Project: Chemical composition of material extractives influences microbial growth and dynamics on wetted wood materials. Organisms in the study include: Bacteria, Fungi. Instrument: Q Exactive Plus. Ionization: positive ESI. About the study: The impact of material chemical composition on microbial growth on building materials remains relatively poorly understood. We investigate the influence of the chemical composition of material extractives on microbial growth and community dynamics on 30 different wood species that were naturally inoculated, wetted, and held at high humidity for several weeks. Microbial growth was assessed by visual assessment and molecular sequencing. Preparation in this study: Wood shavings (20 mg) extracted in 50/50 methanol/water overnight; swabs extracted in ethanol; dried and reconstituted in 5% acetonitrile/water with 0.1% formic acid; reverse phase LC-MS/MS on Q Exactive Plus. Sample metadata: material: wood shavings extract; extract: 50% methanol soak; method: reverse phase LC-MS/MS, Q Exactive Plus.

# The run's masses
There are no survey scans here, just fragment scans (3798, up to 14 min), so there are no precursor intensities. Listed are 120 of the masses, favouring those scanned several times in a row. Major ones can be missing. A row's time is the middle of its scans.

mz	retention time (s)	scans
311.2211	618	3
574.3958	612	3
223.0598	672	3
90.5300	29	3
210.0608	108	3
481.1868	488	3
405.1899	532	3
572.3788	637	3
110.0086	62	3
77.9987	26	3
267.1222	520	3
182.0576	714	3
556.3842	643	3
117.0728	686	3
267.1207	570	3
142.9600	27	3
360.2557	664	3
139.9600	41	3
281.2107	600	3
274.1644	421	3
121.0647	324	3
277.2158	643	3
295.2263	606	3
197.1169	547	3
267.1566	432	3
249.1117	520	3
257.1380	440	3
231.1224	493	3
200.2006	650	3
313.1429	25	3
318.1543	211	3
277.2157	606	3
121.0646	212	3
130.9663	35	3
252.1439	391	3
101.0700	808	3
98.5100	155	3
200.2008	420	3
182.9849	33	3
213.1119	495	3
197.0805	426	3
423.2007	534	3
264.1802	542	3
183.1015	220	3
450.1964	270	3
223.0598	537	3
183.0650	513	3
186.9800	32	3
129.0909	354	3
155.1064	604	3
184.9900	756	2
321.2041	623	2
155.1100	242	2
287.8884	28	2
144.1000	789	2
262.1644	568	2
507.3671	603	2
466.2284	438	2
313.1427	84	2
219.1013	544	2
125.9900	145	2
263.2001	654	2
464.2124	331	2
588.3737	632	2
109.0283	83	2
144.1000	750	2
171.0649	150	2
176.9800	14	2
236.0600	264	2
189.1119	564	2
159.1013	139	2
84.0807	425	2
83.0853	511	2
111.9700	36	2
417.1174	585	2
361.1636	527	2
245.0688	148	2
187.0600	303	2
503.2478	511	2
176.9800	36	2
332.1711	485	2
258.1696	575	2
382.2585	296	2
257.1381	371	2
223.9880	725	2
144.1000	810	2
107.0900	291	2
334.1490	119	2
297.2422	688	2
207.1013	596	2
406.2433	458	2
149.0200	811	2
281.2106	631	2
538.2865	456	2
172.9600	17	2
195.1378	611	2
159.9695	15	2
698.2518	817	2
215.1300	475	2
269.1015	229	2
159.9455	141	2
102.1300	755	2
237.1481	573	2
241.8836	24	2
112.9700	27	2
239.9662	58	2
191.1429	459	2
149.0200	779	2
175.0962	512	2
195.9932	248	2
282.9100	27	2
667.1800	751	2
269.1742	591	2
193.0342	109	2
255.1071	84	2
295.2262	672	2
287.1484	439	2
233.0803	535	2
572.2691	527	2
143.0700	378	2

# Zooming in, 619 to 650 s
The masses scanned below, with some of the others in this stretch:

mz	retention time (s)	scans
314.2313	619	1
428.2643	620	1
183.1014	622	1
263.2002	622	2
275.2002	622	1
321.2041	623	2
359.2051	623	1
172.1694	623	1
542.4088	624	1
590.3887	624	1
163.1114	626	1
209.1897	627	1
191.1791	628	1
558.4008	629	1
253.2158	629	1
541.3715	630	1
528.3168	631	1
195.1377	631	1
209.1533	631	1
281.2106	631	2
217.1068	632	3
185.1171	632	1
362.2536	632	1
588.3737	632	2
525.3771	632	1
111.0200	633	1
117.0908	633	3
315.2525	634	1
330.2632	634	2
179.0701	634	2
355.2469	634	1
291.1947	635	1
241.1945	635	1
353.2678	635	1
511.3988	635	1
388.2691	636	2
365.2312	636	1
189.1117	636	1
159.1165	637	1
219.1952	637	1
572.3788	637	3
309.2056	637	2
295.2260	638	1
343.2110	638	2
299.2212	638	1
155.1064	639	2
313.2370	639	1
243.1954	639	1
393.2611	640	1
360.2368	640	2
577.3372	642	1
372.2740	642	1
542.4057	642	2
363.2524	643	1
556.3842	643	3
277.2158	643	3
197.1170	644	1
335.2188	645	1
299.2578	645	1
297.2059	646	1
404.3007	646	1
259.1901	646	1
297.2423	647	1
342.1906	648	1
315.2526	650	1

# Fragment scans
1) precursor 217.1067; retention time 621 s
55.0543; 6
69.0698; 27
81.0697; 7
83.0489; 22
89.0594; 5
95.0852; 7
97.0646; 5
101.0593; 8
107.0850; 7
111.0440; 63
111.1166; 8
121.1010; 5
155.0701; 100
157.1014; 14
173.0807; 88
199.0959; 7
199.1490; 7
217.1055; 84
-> [M+H]+ of C10H16O5; a weak lead is Lactone G (AA-DEG), O=C1CCCCC(=O)OCCOCCO1 or something close to it.
Fragment ions: 55.0543 C4H7+ (C6H10O5 lost); 69.0698 C5H9+ (C5H8O5 lost); 81.0697 C6H9+ (C4H8O5 lost); 83.0489 C5H7O+ (C5H10O4 lost); 89.0594 C4H9O2+ (C6H8O3 lost); 95.0852 C7H11+ (C3H6O5 lost); 97.0646 C6H9O+ (C4H8O4 lost); 101.0593 C5H9O2+ (C5H8O3 lost); 107.0850 C8H11+ (C2H6O5 lost); 111.0440 C6H7O2+ (C4H10O3 lost); 111.1166 C8H15+ (C2H2O5 lost); 121.1010 C9H13+ (CH4O5 lost); 155.0701 C8H11O3+ (C2H6O2 lost); 173.0807 C8H13O4+ (C2H4O lost); 199.0959 C10H15O4+ (H2O lost); 217.1055 precursor
Structure candidates, most likely first: Lactone G (AA-DEG), O=C1CCCCC(=O)OCCOCCO1 as [M+H]+: 33%; bis(2-hydroxyethyl) hexanedioate, O=C(CCCCC(=O)OCCO)OCCO as [M+H-H2O]+: 7%; 6-[2-(2-hydroxyethoxy)ethoxy]-6-oxohexanoic acid, O=C(O)CCCCC(=O)OCCOCCO as [M+H-H2O]+: 6%; other: 54%

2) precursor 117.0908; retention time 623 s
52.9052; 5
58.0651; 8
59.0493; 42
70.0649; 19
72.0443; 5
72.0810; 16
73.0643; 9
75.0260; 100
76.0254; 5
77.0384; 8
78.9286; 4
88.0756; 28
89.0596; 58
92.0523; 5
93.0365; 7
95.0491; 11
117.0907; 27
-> Mass differences fit C2H4 to 89.0596. By mass alone: 89.0596 C4H9O2+, 88.0756 C4H10NO+, 72.0810 C4H10N+, 72.0443 C3H6NO+, 70.0649 C4H8N+, 59.0493 C3H7O+, 58.0651 C3H8N+. Possible markers: 89.0596 (polyethylene glycol unit), 70.0649 (proline immonium).

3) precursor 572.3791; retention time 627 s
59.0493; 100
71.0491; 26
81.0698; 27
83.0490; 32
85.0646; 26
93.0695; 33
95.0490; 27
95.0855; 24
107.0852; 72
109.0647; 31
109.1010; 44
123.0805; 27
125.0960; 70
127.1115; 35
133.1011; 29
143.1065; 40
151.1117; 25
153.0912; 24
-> Ranked ion formulas (unconfirmed): C30H54NO9+ 0.78. Assuming C30H54NO9+: assigned product ions: 153.0912 C9H13O2+, 151.1117 C10H15O+, 143.1065 C8H15O2+, 133.1011 C10H13+, 127.1115 C8H15O+, 125.0960 C8H13O+, 123.0805 C8H11O+, 109.1010 C8H13+, 109.0647 C7H9O+, 107.0852 C8H11+, 95.0855 C7H11+, 95.0490 C6H7O+, 93.0695 C7H9+, 85.0646 C5H9O+, 83.0490 C5H7O+, 81.0698 C6H9+, 71.0491 C4H7O+, 59.0493 C3H7O+.

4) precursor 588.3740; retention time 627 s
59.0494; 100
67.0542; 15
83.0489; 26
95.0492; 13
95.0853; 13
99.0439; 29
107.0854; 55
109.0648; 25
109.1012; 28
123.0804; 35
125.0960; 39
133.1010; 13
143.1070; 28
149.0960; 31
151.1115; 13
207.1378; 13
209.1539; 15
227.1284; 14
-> Likely formula C30H50O10 ([M+NH4]+, ion C30H54NO10+). A better scan would help confirm this.
Fragment ions: 59.0494 C3H7O+; 67.0542 C5H7+; 83.0489 C5H7O+; 95.0492 C6H7O+; 95.0853 C7H11+; 99.0439 C5H7O2+; 107.0854 C8H11+; 109.0648 C7H9O+; 109.1012 C8H13+; 123.0804 C8H11O+; 125.0960 C8H13O+; 133.1010 C10H13+; 143.1070 C8H15O2+; 149.0960 C10H13O+; 151.1115 C10H15O+; 207.1378 C13H19O2+; 209.1539 C13H21O2+; 227.1284 C12H19O4+

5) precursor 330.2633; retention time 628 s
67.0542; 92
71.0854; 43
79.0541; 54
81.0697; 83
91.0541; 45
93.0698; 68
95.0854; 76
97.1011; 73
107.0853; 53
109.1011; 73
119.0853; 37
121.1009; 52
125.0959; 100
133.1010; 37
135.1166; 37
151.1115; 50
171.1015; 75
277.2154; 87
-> Likely formula C18H32O4 ([M+NH4]+, ion C18H36NO4+).
Fragment ions: 67.0542 C5H7+; 71.0854 C5H11+; 79.0541 C6H7+; 81.0697 C6H9+; 91.0541 C7H7+; 93.0698 C7H9+; 95.0854 C7H11+; 97.1011 C7H13+; 107.0853 C8H11+; 109.1011 C8H13+; 119.0853 C9H11+; 121.1009 C9H13+; 125.0959 C8H13O+; 133.1010 C10H13+; 135.1166 C10H15+; 151.1115 C10H15O+; 171.1015 C9H15O3+ (C9H21NO lost); 277.2154 C18H29O2+ (2 H2O + NH3 lost)

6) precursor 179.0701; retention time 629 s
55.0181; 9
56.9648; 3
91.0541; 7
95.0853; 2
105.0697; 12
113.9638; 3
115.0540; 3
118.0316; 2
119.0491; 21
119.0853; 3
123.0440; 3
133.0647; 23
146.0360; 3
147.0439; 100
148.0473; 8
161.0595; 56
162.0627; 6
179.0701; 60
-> Putatively Coniferyl aldehyde (C10H10O3, [M+H]+): COc1cc(C=CC=O)ccc1O. Belongs to Benzenoids / Phenols.
Fragment ions: 55.0181 C3H3O+ (C7H8O2 lost); 91.0541 C7H7+ benzyl/tropylium; 105.0697 C8H9+ (C2H2O3 lost); 115.0540 C9H7+ (CH2O2 + H2O lost); 119.0491 C8H7O+ (C2H4O2 lost); 123.0440 C7H7O2+ (*c1ccc(O)c(OC)c1); 133.0647 C9H9O+ (CH2O2 lost); 147.0439 C9H7O2+ coumaroyl acylium; 161.0595 C10H9O2+ (H2O lost); 179.0701 precursor

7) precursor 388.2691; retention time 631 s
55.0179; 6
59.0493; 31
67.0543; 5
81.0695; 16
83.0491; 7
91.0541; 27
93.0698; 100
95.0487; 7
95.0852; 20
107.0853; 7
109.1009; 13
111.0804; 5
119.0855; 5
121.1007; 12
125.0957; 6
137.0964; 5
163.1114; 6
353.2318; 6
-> Likely formula C20H34O6 ([M+NH4]+, ion C20H38NO6+).
Fragment ions: 55.0179 C3H3O+; 59.0493 C3H7O+; 67.0543 C5H7+; 81.0695 C6H9+; 83.0491 C5H7O+; 91.0541 C7H7+; 93.0698 C7H9+; 95.0487 C6H7O+; 95.0852 C7H11+; 107.0853 C8H11+; 109.1009 C8H13+; 111.0804 C7H11O+; 119.0855 C9H11+; 121.1007 C9H13+; 125.0957 C8H13O+; 137.0964 C9H13O+; 163.1114 C11H15O+; 353.2318 C20H33O5+ (H2O + NH3 lost)
Structure candidates for C20H34O6 [M+NH4]+, most likely first: 19-hydroxyprostaglandin H1, CC(O)CCCC(O)C=CC1C2CC(OO2)C1CCCCCCC(=O)O: 14%; prostaglandin G1, CCCCCC(C=CC1C2CC(OO2)C1CCCCCCC(=O)O)OO: 4%; other: 82%

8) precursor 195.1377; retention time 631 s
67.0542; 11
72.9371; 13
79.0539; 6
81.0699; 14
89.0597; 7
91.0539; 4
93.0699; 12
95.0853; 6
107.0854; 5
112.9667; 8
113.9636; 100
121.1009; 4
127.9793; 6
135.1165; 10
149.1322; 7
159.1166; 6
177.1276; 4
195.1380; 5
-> Composition C12H19O2+; not identified further. Much of the strong signal is not assigned to this ion.

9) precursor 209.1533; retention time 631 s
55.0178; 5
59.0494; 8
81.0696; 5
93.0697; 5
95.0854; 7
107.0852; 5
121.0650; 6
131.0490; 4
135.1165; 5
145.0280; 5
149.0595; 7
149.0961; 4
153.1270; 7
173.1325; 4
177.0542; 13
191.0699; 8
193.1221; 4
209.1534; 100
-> Likely formula C13H20O2 ([M+H]+, ion C13H21O2+).
Fragment ions: 55.0178 C3H3O+ (C10H18O lost); 59.0494 C3H7O+ (C10H14O lost); 81.0696 C6H9+ (C7H12O2 lost); 93.0697 C7H9+ (C6H12O2 lost); 95.0854 C7H11+ (C6H10O2 lost); 107.0852 C8H11+ (C5H10O2 lost); 121.0650 C8H9O+ (C5H12O lost); 135.1165 C10H15+ (C3H6O2 lost); 149.0961 C10H13O+ (C3H8O lost); 153.1270 C10H17O+ (C3H4O lost); 173.1325 C13H17+ (2 H2O lost); 193.1221 C12H17O2+ (CH4 lost); 209.1534 precursor

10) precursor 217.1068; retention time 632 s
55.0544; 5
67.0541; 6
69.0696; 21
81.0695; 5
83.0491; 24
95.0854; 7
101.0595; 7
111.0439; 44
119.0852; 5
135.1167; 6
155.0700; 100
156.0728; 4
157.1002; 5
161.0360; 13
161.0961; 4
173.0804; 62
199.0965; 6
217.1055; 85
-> [M+H]+ of C10H16O5; a weak lead is Lactone G (AA-DEG), O=C1CCCCC(=O)OCCOCCO1 or something close to it.
Fragment ions: 55.0544 C4H7+ (C6H10O5 lost); 67.0541 C5H7+ (C5H10O5 lost); 69.0696 C5H9+ (C5H8O5 lost); 81.0695 C6H9+ (C4H8O5 lost); 83.0491 C5H7O+ (C5H10O4 lost); 95.0854 C7H11+ (C3H6O5 lost); 101.0595 C5H9O2+ (C5H8O3 lost); 111.0439 C6H7O2+ (C4H10O3 lost); 119.0852 C9H11+; 155.0700 C8H11O3+ (C2H6O2 lost); 173.0804 C8H13O4+ (C2H4O lost); 199.0965 C10H15O4+ (H2O lost); 217.1055 precursor
Structure candidates, most likely first: Lactone G (AA-DEG), O=C1CCCCC(=O)OCCOCCO1 as [M+H]+: 32%; bis(2-hydroxyethyl) hexanedioate, O=C(CCCCC(=O)OCCO)OCCO as [M+H-H2O]+: 7%; 6-[2-(2-hydroxyethoxy)ethoxy]-6-oxohexanoic acid, O=C(O)CCCCC(=O)OCCOCCO as [M+H-H2O]+: 6%; other: 55%

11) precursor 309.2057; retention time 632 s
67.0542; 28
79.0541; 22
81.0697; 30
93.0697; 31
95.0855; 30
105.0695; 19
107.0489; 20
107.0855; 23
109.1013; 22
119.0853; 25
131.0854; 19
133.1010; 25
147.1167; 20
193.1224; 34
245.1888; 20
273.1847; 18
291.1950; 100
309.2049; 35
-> Tentatively the lipid FA 18:4;O2 (C18H28O4, [M+H]+).
Fragment ions: 67.0542 C5H7+; 79.0541 C6H7+; 81.0697 C6H9+; 93.0697 C7H9+; 95.0855 C7H11+; 105.0695 C8H9+; 107.0489 C7H7O+; 107.0855 C8H11+; 109.1013 C8H13+; 119.0853 C9H11+ (C9H18O4 lost); 131.0854 C10H11+ (C8H18O4 lost); 133.1010 C10H13+ (C8H16O4 lost); 147.1167 C11H15+ (C7H14O4 lost); 193.1224 C12H17O2+ (C6H12O2 lost); 245.1888 C17H25O+ (CH2O2 + H2O lost); 273.1847 C18H25O2+ (2 H2O lost); 291.1950 C18H27O3+ (H2O lost); 309.2049 precursor

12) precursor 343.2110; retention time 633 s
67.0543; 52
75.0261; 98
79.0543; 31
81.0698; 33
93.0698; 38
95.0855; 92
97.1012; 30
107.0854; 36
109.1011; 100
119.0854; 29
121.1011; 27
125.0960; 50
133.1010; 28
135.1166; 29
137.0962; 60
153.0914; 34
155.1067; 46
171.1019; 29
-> Likely formula C18H30O6 ([M+H]+, ion C18H31O6+).
Fragment ions: 67.0543 C5H7+; 79.0543 C6H7+; 81.0698 C6H9+; 93.0698 C7H9+; 95.0855 C7H11+; 97.1012 C7H13+; 107.0854 C8H11+; 109.1011 C8H13+; 119.0854 C9H11+; 121.1011 C9H13+; 125.0960 C8H13O+; 133.1010 C10H13+; 135.1166 C10H15+; 137.0962 C9H13O+; 153.0914 C9H13O2+ (C9H18O4 lost); 155.1067 C9H15O2+ (C9H16O4 lost); 171.1019 C9H15O3+ (C9H16O3 lost)

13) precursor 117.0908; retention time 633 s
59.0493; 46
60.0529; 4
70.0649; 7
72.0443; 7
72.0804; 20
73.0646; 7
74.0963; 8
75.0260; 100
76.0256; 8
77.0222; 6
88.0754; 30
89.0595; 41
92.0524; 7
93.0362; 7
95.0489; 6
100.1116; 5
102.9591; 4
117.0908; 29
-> Best ion formula, uncertain: C6H13O2+.

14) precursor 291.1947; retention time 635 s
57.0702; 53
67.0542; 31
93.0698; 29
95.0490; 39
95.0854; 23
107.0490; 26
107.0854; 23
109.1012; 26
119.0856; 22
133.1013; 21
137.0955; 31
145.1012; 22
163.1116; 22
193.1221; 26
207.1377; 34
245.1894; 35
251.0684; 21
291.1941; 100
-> Elutes with scan 11, and the two masses fit one molecule, C18H28O4, as [M+H]+ there and [M+H-H2O]+ here. The ion is then C18H27O3+.
Fragment ions: 57.0702 C4H9+; 67.0542 C5H7+; 93.0698 C7H9+ (C11H18O3 lost); 95.0490 C6H7O+ (C12H20O2 lost); 95.0854 C7H11+ (C11H16O3 lost); 107.0490 C7H7O+ (C11H20O2 lost); 107.0854 C8H11+ (C10H16O3 lost); 109.1012 C8H13+ (C10H14O3 lost); 119.0856 C9H11+ (C9H16O3 lost); 133.1013 C10H13+ (C8H14O3 lost); 137.0955 C9H13O+ (C9H14O2 lost); 145.1012 C11H13+ (C7H14O3 lost); 163.1116 C11H15O+ (C7H12O2 lost); 193.1221 C12H17O2+ (C6H10O lost); 207.1377 C13H19O2+ (C5H8O lost); 245.1894 C17H25O+ (CH2O2 lost); 291.1941 precursor

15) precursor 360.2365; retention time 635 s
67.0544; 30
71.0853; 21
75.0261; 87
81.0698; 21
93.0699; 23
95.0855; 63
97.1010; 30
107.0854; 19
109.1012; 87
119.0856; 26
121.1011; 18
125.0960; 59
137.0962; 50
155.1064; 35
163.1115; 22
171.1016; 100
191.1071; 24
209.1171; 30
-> Appears at about the same time as scan 12, and together they fit one molecule, C18H30O6, as [M+H]+ there and [M+NH4]+ here. So this ion is probably C18H34NO6+.
Fragment ions: 67.0544 C5H7+; 71.0853 C5H11+; 81.0698 C6H9+; 93.0699 C7H9+; 95.0855 C7H11+; 97.1010 C7H13+; 107.0854 C8H11+; 109.1012 C8H13+; 119.0856 C9H11+; 121.1011 C9H13+; 125.0960 C8H13O+; 137.0962 C9H13O+; 155.1064 C9H15O2+; 163.1115 C11H15O+; 171.1016 C9H15O3+ (C9H19NO3 lost); 191.1071 C12H15O2+

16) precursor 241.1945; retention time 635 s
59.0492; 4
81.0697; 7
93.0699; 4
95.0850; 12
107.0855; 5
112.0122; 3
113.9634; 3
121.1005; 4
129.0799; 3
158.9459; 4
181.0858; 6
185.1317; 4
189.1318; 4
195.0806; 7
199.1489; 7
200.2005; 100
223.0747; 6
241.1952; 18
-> Best ion formula, uncertain: C18H25+. This spectrum alone may not be enough to confirm it. Much of the strong signal is not assigned to this ion.

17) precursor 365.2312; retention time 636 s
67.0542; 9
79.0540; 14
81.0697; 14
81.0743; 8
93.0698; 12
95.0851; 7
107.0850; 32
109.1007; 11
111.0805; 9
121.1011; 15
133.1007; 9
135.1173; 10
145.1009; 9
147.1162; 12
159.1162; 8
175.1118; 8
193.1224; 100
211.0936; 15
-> Best ion formula, uncertain: C21H33O5+.
Fragment ions: 67.0542 C5H7+; 79.0540 C6H7+; 81.0697 C6H9+; 93.0698 C7H9+; 95.0851 C7H11+; 107.0850 C8H11+; 109.1007 C8H13+; 111.0805 C7H11O+; 121.1011 C9H13+; 133.1007 C10H13+; 135.1173 C10H15+; 145.1009 C11H13+; 147.1162 C11H15+; 159.1162 C12H15+; 175.1118 C12H15O+ (C9H18O4 lost); 193.1224 C12H17O2+ (C9H16O3 lost)
Structure candidates for C21H32O5 [M+H]+, most likely first: Mycinamicin IV aglycone, CCC1OC(=O)C=CC(C)C(O)C(C)CC(C)C(=O)C=CC=CC1CO: 17%; Galbonolide B, C=C1C=C(C)C(CC)OC(=O)C(C)C(=O)C(O)(CO)CC(C)=CC(C)C1: 6%; Pteridic acid A, CCC1C=CC2(OC1C)OC(C(C)C=CC=CC(=O)O)C(C)C(O)C2C: 5%; other: 72%

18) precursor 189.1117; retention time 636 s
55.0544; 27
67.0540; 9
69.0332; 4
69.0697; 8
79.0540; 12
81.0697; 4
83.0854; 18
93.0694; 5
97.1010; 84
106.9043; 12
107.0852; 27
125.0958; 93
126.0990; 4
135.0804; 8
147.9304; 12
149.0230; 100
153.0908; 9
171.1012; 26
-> Composition C9H17O4+; not identified further. Likely class: Fatty Acyls.
Fragment ions: 55.0544 C4H7+ (C5H10O4 lost); 67.0540 C5H7+ (C4H10O4 lost); 69.0332 C4H5O+ (C5H12O3 lost); 69.0697 C5H9+ (C4H8O4 lost); 79.0540 C6H7+; 81.0697 C6H9+ (C3H8O4 lost); 83.0854 C6H11+ (C3H6O4 lost); 93.0694 C7H9+; 97.1010 C7H13+ (C2H4O4 lost); 107.0852 C8H11+; 125.0958 C8H13O+ (CH2O2 + H2O lost); 135.0804 C9H11O+ (3 H2O lost); 153.0908 C9H13O2+ (2 H2O lost); 171.1012 C9H15O3+ (H2O lost)

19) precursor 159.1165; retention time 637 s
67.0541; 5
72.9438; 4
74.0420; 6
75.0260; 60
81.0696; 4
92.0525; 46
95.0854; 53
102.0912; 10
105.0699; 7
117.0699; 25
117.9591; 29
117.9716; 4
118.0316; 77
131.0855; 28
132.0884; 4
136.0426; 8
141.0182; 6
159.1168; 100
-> Best ion formula, uncertain: C12H15+. May be an in-source fragment.

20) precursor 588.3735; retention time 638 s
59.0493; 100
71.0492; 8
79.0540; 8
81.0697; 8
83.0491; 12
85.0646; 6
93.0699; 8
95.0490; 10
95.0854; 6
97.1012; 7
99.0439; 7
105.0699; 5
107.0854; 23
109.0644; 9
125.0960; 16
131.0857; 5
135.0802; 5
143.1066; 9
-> Likely formula C30H50O10 ([M+NH4]+, ion C30H54NO10+).
Fragment ions: 59.0493 C3H7O+; 71.0492 C4H7O+; 79.0540 C6H7+; 81.0697 C6H9+; 83.0491 C5H7O+; 85.0646 C5H9O+; 93.0699 C7H9+; 95.0490 C6H7O+; 95.0854 C7H11+; 97.1012 C7H13+; 99.0439 C5H7O2+; 105.0699 C8H9+; 107.0854 C8H11+; 109.0644 C7H9O+; 125.0960 C8H13O+; 131.0857 C10H11+; 135.0802 C9H11O+; 143.1066 C8H15O2+

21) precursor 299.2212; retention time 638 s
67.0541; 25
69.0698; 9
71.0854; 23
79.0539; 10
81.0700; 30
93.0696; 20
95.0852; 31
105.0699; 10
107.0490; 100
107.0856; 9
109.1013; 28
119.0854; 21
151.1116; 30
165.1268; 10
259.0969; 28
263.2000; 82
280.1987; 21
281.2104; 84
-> Likely formula C17H30O4 ([M+H]+, ion C17H31O4+).
Fragment ions: 67.0541 C5H7+; 69.0698 C5H9+; 71.0854 C5H11+; 79.0539 C6H7+; 81.0700 C6H9+; 93.0696 C7H9+; 95.0852 C7H11+; 105.0699 C8H9+; 107.0490 C7H7O+; 107.0856 C8H11+ (C9H20O4 lost); 109.1013 C8H13+ (C9H18O4 lost); 119.0854 C9H11+; 151.1116 C10H15O+ (C7H16O3 lost); 165.1268 C11H17O+ (C6H14O3 lost); 263.2000 C17H27O2+ (2 H2O lost); 281.2104 C17H29O3+ (H2O lost)

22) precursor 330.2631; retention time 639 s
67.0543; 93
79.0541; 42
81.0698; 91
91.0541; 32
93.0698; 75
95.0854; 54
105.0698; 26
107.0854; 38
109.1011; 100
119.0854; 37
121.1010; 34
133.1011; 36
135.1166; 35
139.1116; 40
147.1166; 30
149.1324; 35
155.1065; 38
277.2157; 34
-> Likely formula C18H32O4 ([M+NH4]+, ion C18H36NO4+).
Fragment ions: 67.0543 C5H7+; 79.0541 C6H7+; 81.0698 C6H9+; 91.0541 C7H7+; 93.0698 C7H9+; 95.0854 C7H11+; 105.0698 C8H9+; 107.0854 C8H11+; 109.1011 C8H13+; 119.0854 C9H11+; 121.1010 C9H13+; 133.1011 C10H13+; 135.1166 C10H15+; 139.1116 C9H15O+ (C9H21NO3 lost); 147.1166 C11H15+; 149.1324 C11H17+; 155.1065 C9H15O2+ (C9H21NO2 lost); 277.2157 C18H29O2+ (2 H2O + NH3 lost)

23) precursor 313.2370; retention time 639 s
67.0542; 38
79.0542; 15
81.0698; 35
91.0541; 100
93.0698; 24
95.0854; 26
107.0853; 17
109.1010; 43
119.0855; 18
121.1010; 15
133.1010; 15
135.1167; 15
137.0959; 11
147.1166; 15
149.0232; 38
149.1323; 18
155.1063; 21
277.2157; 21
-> Composition C18H33O4+; not identified further.
Fragment ions: 67.0542 C5H7+; 79.0542 C6H7+; 81.0698 C6H9+; 91.0541 C7H7+; 93.0698 C7H9+; 95.0854 C7H11+; 107.0853 C8H11+; 109.1010 C8H13+; 119.0855 C9H11+; 121.1010 C9H13+ (C9H20O4 lost); 133.1010 C10H13+; 135.1167 C10H15+ (C8H18O4 lost); 137.0959 C9H13O+ (C9H20O3 lost); 147.1166 C11H15+; 149.1323 C11H17+ (C7H16O4 lost); 155.1063 C9H15O2+ (C9H18O2 lost); 277.2157 C18H29O2+ (2 H2O lost)

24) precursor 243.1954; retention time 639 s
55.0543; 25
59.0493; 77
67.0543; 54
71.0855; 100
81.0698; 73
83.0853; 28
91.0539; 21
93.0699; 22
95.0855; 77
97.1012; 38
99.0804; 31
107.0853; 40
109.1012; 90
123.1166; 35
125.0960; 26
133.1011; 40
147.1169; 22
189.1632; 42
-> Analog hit: FA 18:1;O2 | [M+H-H2O]+ | delta -54.0470 | -C4H6. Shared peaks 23, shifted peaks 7. Ion formula C14H27O3+. Treat the relationship as a lead only.
Fragment ions: 55.0543 C4H7+ (C10H20O3 lost); 59.0493 C3H7O+ (C11H20O2 lost); 67.0543 C5H7+ (C9H20O3 lost); 71.0855 C5H11+ (C9H16O3 lost); 81.0698 C6H9+ (C8H18O3 lost); 83.0853 C6H11+ (C8H16O3 lost); 91.0539 C7H7+; 93.0699 C7H9+; 95.0855 C7H11+ (C7H16O3 lost); 97.1012 C7H13+ (C7H14O3 lost); 99.0804 C6H11O+ (C8H16O2 lost); 107.0853 C8H11+; 109.1012 C8H13+ (C6H14O3 lost); 123.1166 C9H15+ (C5H12O3 lost); 125.0960 C8H13O+ (C6H14O2 lost); 133.1011 C10H13+; 147.1169 C11H15+; 189.1632 C14H21+ (3 H2O lost)

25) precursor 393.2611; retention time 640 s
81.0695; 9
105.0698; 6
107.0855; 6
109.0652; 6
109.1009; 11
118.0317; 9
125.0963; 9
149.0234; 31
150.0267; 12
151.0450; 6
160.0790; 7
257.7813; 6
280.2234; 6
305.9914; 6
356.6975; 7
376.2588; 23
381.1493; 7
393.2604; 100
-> By mass alone: 125.0963 C8H13O+, 109.1009 C8H13+, 109.0652 C7H9O+, 107.0855 C8H11+, 105.0698 C8H9+, 81.0695 C6H9+.

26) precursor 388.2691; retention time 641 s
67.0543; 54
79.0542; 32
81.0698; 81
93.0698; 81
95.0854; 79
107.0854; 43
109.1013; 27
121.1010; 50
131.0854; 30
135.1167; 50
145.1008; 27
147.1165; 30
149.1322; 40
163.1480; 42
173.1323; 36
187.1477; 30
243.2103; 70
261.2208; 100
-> Best ion formula, uncertain: C20H38NO6+. A better scan would help confirm this.
Fragment ions: 67.0543 C5H7+; 79.0542 C6H7+; 81.0698 C6H9+; 93.0698 C7H9+; 95.0854 C7H11+; 107.0854 C8H11+; 109.1013 C8H13+; 121.1010 C9H13+; 131.0854 C10H11+; 135.1167 C10H15+; 145.1008 C11H13+; 147.1165 C11H15+; 149.1322 C11H17+; 163.1480 C12H19+; 173.1323 C13H17+; 187.1477 C14H19+; 243.2103 C18H27+; 261.2208 C18H29O+
Structure candidates for C20H34O6 [M+NH4]+, most likely first: 19-hydroxyprostaglandin H1, CC(O)CCCC(O)C=CC1C2CC(OO2)C1CCCCCCC(=O)O: 10%; prostaglandin G1, CCCCCC(C=CC1C2CC(OO2)C1CCCCCCC(=O)O)OO: 3%; other: 87%

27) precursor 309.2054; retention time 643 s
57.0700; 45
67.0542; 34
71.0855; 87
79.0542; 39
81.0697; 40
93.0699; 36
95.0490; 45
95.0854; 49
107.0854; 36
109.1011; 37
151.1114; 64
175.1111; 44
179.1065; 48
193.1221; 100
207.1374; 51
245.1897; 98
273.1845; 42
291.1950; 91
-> Composition C18H29O4+; not identified further.
Fragment ions: 57.0700 C4H9+; 67.0542 C5H7+; 71.0855 C5H11+; 79.0542 C6H7+; 81.0697 C6H9+; 93.0699 C7H9+; 95.0490 C6H7O+; 95.0854 C7H11+; 107.0854 C8H11+; 109.1011 C8H13+; 151.1114 C10H15O+ (C8H14O3 lost); 175.1111 C12H15O+ (C6H14O3 lost); 179.1065 C11H15O2+ (C7H14O2 lost); 193.1221 C12H17O2+ (C6H12O2 lost); 207.1374 C13H19O2+ (C5H10O2 lost); 245.1897 C17H25O+ (CH2O2 + H2O lost); 273.1845 C18H25O2+ (2 H2O lost); 291.1950 C18H27O3+ (H2O lost)

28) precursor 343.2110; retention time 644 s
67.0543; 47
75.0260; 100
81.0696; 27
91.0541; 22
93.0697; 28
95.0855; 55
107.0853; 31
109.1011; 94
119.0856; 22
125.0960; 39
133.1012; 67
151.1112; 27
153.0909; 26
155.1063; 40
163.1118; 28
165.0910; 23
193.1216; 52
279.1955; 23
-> Likely formula C18H30O6 ([M+H]+, ion C18H31O6+).
Fragment ions: 67.0543 C5H7+; 81.0696 C6H9+; 91.0541 C7H7+; 93.0697 C7H9+; 95.0855 C7H11+; 107.0853 C8H11+; 109.1011 C8H13+; 119.0856 C9H11+; 125.0960 C8H13O+; 133.1012 C10H13+; 151.1112 C10H15O+ (C8H16O5 lost); 153.0909 C9H13O2+ (C9H18O4 lost); 155.1063 C9H15O2+ (C9H16O4 lost); 163.1118 C11H15O+ (C7H16O5 lost); 165.0910 C10H13O2+ (C8H18O4 lost); 193.1216 C12H17O2+ (C6H14O4 lost); 279.1955 C17H27O3+ (CH2O2 + H2O lost)

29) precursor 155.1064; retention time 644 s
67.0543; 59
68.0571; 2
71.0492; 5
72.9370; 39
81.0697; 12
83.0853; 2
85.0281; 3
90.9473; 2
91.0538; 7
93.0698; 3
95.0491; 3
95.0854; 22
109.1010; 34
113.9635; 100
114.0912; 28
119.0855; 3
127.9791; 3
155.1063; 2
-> Likely formula C9H14O2 ([M+H]+, ion C9H15O2+). Much of the strong signal is not assigned to this ion.

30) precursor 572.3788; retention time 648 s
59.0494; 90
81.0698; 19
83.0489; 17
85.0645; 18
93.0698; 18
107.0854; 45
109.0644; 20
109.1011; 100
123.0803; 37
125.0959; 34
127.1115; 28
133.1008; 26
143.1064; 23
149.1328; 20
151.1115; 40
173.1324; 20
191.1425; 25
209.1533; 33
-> Ranked ion formulas (unconfirmed): C30H54NO9+ 0.78. Assuming C30H54NO9+: assigned product ions: 209.1533 C13H21O2+, 191.1425 C13H19O+, 173.1324 C13H17+, 151.1115 C10H15O+, 149.1328 C11H17+, 143.1064 C8H15O2+, 133.1008 C10H13+, 127.1115 C8H15O+, 125.0959 C8H13O+, 123.0803 C8H11O+, 109.1011 C8H13+, 109.0644 C7H9O+, 107.0854 C8H11+, 93.0698 C7H9+, 85.0645 C5H9O+, 83.0489 C5H7O+, 81.0698 C6H9+, 59.0494 C3H7O+.

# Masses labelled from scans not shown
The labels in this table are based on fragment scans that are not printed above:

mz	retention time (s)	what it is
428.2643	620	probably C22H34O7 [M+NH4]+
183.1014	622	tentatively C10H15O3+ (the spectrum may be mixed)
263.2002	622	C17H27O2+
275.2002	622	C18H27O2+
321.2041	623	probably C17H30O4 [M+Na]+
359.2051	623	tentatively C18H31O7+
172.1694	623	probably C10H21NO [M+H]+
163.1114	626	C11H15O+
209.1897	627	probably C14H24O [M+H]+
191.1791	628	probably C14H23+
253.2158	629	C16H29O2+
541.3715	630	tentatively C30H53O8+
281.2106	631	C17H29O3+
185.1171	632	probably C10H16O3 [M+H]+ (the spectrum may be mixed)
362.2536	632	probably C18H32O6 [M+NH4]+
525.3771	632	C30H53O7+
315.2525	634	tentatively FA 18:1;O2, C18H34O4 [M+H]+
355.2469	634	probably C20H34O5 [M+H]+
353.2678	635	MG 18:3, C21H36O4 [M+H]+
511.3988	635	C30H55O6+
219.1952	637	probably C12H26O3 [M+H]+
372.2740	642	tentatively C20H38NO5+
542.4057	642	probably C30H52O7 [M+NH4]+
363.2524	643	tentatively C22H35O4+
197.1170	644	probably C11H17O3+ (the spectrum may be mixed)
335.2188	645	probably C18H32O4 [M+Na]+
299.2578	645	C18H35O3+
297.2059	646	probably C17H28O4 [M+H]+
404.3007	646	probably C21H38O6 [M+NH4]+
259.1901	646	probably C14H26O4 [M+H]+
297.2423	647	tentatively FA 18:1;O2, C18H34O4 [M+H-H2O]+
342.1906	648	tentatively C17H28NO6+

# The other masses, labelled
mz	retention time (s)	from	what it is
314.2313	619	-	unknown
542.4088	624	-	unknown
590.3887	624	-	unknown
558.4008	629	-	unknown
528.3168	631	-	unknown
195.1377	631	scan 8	probably C12H19O2+ (the spectrum may be mixed)
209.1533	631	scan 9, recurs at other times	probably C13H20O2 [M+H]+ (perhaps background, or a peak's tail)
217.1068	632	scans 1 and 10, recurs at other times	tentatively Lactone G (AA-DEG) or an isomer, C10H16O5 [M+H]+, usually a lab contaminant (perhaps background, or a peak's tail)
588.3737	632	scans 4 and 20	probably C30H50O10 [M+NH4]+
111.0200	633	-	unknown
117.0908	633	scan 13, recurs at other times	tentatively C6H13O2+ (perhaps background, or a peak's tail)
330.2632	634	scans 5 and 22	probably C18H32O4 [M+NH4]+
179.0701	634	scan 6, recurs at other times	putatively Coniferyl aldehyde, C10H10O3 [M+H]+ (perhaps background, or a peak's tail)
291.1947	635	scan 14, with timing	probably [M+H-H2O]+ of the molecule that gives 309.2056 (tentatively FA 18:4;O2)
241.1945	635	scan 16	tentatively C18H25+ (the spectrum may be mixed)
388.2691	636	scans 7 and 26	probably C20H34O6 [M+NH4]+
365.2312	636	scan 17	tentatively C21H33O5+
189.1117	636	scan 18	C9H17O4+
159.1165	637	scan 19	tentatively C12H15+
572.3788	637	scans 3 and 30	unknown
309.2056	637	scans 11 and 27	tentatively FA 18:4;O2, C18H28O4 [M+H]+
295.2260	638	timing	probably [M+H-H2O]+ of the molecule that gives 330.2632 (C18H32O4)
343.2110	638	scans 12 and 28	probably C18H30O6 [M+H]+
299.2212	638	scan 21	probably C17H30O4 [M+H]+
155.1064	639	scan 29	probably C9H14O2 [M+H]+ (the spectrum may be mixed)
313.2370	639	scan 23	C18H33O4+
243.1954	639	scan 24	C14H27O3+
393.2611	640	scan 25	unknown
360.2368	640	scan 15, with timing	probably [M+NH4]+ of the molecule that gives 343.2110 (C18H30O6)
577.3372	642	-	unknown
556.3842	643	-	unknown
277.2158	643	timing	probably [M+H-2H2O]+ of the molecule that gives 335.2188 (C18H32O4)
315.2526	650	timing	probably [M+H]+ of the molecule that gives 297.2423 (tentatively FA 18:1;O2)

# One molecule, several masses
- At 634 s, 2 masses probably come from one molecule, C18H32O4: 330.2632 [M+NH4]+ and 295.2260 [M+H-H2O]+.
- At 637 s, 2 masses probably come from one molecule, tentatively FA 18:4;O2 (C18H28O4): 309.2056 [M+H]+ and 291.1947 [M+H-H2O]+.
- At 638 s, 2 masses probably come from one molecule, C18H30O6: 343.2110 [M+H]+ and 360.2368 [M+NH4]+.
- At 645 s, 2 masses probably come from one molecule, C18H32O4: 335.2188 [M+Na]+ and 277.2158 [M+H-2H2O]+.
- At 647 s, 2 masses probably come from one molecule, tentatively FA 18:1;O2 (C18H34O4): 297.2423 [M+H-H2O]+ and 315.2526 [M+H]+.